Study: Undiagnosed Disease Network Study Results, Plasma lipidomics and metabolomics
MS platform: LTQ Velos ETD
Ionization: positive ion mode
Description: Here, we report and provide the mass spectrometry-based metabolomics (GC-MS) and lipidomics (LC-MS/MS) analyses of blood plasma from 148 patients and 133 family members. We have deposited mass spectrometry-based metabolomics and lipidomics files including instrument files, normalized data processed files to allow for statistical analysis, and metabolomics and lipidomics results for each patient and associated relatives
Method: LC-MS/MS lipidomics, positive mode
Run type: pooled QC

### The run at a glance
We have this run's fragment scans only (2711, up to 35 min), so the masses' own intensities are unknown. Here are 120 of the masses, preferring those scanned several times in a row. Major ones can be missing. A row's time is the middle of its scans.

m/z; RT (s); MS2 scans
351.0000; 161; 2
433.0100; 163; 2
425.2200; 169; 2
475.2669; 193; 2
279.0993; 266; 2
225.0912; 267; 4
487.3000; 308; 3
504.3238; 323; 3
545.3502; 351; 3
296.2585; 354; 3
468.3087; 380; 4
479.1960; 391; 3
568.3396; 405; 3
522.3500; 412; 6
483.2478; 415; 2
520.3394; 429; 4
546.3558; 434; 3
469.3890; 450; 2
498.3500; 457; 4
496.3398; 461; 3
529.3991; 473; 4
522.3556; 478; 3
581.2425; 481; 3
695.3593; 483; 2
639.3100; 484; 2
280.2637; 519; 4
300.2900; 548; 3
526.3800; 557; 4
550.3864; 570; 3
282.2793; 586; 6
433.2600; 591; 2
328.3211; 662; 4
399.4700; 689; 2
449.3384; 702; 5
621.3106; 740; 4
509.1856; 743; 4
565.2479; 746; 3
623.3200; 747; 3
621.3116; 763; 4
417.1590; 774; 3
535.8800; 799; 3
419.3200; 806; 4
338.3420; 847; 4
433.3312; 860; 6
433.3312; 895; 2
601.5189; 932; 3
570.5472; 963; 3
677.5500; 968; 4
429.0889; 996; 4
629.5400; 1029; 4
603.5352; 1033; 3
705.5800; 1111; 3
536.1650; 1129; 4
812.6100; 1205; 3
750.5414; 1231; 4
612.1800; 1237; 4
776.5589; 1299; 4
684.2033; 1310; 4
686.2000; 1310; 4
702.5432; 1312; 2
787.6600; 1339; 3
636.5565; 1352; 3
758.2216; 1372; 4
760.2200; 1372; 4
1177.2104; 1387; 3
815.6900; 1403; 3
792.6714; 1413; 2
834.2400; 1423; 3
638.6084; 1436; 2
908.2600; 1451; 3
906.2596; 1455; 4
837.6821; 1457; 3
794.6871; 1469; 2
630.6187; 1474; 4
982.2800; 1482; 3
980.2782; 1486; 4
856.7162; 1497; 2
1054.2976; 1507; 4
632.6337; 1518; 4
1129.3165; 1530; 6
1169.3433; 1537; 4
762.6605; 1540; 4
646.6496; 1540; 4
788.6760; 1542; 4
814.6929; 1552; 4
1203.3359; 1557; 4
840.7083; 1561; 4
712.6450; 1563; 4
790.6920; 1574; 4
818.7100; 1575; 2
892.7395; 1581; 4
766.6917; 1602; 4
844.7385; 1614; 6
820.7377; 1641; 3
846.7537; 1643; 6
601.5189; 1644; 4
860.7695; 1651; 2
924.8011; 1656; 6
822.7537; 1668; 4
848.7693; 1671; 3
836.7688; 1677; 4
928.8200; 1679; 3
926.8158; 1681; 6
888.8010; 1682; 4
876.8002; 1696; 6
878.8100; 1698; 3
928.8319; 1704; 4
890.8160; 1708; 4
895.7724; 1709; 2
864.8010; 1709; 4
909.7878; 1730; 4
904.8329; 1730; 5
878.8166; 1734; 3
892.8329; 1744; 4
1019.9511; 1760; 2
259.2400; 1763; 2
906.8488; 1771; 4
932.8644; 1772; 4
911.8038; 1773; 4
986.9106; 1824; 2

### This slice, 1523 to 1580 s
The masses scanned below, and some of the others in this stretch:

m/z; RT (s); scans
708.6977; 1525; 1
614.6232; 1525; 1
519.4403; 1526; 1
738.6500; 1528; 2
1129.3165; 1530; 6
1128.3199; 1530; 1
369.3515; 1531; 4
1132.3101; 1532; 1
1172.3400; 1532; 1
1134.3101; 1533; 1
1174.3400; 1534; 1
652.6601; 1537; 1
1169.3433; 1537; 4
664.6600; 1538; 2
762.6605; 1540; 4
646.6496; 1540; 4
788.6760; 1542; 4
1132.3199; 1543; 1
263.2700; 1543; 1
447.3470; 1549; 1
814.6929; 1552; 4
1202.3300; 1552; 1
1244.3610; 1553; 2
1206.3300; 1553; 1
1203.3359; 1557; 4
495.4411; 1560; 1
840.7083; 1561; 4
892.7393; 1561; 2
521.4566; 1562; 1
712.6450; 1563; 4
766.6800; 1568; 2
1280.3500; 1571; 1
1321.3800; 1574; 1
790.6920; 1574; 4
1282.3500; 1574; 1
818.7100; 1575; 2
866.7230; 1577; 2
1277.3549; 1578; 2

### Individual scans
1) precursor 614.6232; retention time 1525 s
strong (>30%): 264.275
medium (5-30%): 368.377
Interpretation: Tentative composition C42H80NO+. A better scan would help confirm this. Some main peaks are unassigned, so the spectrum may be mixed.

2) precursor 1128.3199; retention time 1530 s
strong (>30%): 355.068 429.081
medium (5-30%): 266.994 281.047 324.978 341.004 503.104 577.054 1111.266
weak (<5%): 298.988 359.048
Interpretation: Likely siloxane background ion. A better scan would help confirm this. Confidence 0.93.

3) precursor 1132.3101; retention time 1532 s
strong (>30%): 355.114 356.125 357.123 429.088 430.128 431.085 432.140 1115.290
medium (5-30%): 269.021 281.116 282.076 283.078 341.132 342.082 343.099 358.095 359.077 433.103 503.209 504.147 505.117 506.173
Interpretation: Likely siloxane background ion. A better scan would help confirm this. Confidence 0.93.

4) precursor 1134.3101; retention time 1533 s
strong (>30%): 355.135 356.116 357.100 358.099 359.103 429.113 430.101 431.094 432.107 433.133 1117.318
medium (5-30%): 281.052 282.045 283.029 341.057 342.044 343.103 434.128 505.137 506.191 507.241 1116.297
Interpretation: Likely siloxane background ion. A better scan would help confirm this. Confidence 0.93.

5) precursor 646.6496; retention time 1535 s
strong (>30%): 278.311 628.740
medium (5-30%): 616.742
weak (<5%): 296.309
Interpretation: Composition C43H84NO2+; not identified further. A better scan would help confirm this. Some main peaks are unassigned, so the spectrum may be mixed.

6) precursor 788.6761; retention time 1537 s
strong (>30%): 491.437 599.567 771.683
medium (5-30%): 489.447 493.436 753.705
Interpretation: Tentative composition C49H90NO6+. Some main peaks are unassigned, so the spectrum may be mixed.

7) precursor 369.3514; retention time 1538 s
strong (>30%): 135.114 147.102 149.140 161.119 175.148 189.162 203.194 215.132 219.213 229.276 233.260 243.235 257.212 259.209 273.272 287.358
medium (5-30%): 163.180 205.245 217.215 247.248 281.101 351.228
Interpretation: Composition C27H45+; not identified further. A better scan would help confirm this.

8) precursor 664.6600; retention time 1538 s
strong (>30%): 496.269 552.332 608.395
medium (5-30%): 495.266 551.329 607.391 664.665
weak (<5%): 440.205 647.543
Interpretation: Tentative composition C43H86NO3+. Some main peaks are unassigned, so the spectrum may be mixed.

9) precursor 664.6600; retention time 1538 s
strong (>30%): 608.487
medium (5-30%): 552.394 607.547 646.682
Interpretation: Tentative composition C43H86NO3+. A better scan would help confirm this. Some main peaks are unassigned, so the spectrum may be mixed.

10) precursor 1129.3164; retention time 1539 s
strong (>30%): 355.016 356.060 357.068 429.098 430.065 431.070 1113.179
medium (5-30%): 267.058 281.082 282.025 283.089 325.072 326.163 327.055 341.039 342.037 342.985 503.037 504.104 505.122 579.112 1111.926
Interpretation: Likely siloxane background ion. A better scan would help confirm this. Confidence 0.93.

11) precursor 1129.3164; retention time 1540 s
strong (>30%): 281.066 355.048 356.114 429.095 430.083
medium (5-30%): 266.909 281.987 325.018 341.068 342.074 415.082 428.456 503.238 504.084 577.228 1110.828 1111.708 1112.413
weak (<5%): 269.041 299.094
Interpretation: Likely siloxane background ion. A better scan would help confirm this. Confidence 0.93.

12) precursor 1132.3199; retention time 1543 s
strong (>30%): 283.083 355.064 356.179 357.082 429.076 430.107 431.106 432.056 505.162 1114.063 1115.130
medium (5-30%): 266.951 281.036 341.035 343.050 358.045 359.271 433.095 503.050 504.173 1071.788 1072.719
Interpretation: Likely siloxane background ion. A better scan would help confirm this. Confidence 0.92.

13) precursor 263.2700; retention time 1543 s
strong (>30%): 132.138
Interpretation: Tentative composition C14H35N2O2+. Confidence 0.74.

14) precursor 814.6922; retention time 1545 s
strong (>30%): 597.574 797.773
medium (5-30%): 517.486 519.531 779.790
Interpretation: Composition C51H92NO6+; not identified further. A better scan would help confirm this. Some main peaks are unassigned, so the spectrum may be mixed.

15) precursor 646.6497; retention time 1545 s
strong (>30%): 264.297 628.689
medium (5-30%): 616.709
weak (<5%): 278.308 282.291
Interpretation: Composition C43H84NO2+; not identified further. A better scan would help confirm this. Some main peaks are unassigned, so the spectrum may be mixed.

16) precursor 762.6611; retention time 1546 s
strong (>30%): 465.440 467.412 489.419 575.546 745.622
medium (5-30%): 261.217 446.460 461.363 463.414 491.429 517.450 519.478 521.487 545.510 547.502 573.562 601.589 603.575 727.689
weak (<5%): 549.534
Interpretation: Peaks explained: 573.562 C39H73O2+, 519.478 C34H63O3+, 467.412 C29H55O4+, 463.414 C30H55O3+. Tentative composition C47H88NO6+.

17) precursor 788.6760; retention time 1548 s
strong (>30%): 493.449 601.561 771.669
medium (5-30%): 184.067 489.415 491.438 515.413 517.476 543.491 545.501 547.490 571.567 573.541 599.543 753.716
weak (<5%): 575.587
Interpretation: Tentative composition C49H90NO6+.

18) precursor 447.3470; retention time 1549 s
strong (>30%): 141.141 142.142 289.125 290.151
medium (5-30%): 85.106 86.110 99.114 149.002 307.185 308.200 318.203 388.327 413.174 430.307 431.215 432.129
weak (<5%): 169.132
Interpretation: Tentative composition C28H47O4+. A better scan would help confirm this. Some main peaks are unassigned, so the spectrum may be mixed.

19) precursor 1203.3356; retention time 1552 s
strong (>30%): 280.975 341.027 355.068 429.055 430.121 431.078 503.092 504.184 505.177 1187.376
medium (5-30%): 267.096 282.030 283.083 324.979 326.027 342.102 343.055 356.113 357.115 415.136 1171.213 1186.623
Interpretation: Likely siloxane background ion. A better scan would help confirm this. Confidence 0.93.

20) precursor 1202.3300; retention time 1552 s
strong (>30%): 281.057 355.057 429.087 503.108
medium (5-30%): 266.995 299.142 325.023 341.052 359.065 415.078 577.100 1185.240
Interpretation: Likely siloxane background ion. A better scan would help confirm this. Confidence 0.93.

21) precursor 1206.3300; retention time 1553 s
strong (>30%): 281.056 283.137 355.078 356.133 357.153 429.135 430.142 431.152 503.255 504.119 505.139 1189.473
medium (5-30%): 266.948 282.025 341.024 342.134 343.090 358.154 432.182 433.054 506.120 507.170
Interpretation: Likely siloxane background ion. A better scan would help confirm this. Confidence 0.93.

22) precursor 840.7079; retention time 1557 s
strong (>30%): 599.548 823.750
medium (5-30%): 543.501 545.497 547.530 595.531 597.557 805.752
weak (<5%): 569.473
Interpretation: Assigned product ions: 595.531 C37H71O5+, 543.501 C33H67O5+. Tentative composition C53H94NO6+.

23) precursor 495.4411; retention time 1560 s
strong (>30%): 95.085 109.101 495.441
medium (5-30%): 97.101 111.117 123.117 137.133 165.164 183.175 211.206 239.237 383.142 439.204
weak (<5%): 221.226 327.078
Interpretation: Assigned product ions: 183.175 C12H23O+, 123.117 C9H15+, 109.101 C8H13+, 95.085 C7H11+. Tentative composition C31H59O4+.

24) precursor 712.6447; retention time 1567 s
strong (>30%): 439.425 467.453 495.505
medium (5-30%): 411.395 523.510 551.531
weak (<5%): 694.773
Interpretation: Tentative composition C43H86NO6+.

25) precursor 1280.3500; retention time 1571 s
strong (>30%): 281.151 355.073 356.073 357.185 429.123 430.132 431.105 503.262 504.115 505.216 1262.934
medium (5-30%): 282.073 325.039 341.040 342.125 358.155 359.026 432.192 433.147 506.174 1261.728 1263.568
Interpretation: Likely siloxane background ion. A better scan would help confirm this. Confidence 0.93.

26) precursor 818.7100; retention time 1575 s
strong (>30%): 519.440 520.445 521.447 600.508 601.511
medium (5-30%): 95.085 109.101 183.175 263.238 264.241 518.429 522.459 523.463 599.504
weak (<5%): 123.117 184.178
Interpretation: Fragments with one fitting formula: 109.101 C8H13+, 95.085 C7H11+. No confident formula. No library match.

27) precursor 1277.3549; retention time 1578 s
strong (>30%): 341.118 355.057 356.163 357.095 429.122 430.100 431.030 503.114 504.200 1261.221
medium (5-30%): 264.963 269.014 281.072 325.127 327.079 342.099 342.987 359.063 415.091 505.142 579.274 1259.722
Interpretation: Likely siloxane background ion. A better scan would help confirm this. Confidence 0.93.

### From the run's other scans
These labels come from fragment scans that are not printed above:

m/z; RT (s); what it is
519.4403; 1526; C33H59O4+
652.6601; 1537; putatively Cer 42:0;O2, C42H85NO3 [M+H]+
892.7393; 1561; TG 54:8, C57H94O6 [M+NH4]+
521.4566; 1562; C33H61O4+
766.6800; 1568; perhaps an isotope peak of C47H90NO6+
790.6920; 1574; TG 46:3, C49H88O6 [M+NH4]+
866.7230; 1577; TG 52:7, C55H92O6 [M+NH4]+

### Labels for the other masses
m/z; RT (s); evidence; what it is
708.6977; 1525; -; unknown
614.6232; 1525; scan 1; tentatively C42H80NO+ (the spectrum may be mixed)
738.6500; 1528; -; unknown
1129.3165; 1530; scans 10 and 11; probably a siloxane background ion
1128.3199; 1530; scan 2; probably a siloxane background ion
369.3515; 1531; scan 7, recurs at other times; probably C27H45+ (perhaps background, or a peak's tail)
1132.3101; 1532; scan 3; probably a siloxane background ion
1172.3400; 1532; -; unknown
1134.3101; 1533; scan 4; probably a siloxane background ion
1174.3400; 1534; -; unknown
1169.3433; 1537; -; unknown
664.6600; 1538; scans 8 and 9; tentatively C43H86NO3+ (the spectrum may be mixed)
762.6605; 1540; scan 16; tentatively C47H88NO6+
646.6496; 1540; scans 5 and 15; probably C43H84NO2+ (the spectrum may be mixed)
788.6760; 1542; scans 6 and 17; tentatively C49H90NO6+ (the spectrum may be mixed)
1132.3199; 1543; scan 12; probably a siloxane background ion
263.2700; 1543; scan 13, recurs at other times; tentatively C14H35N2O2+ (perhaps background, or a peak's tail)
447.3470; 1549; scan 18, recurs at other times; tentatively C28H47O4+ (the spectrum may be mixed) (perhaps background, or a peak's tail)
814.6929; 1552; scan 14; probably C51H92NO6+ (the spectrum may be mixed)
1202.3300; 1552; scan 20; probably a siloxane background ion
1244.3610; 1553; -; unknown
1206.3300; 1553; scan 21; probably a siloxane background ion
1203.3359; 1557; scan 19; probably a siloxane background ion
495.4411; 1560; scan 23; tentatively C31H59O4+
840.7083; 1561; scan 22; tentatively C53H94NO6+
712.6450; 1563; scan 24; tentatively C43H86NO6+
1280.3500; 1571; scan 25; probably a siloxane background ion
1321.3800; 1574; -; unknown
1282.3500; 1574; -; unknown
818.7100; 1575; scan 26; unknown
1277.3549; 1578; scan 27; probably a siloxane background ion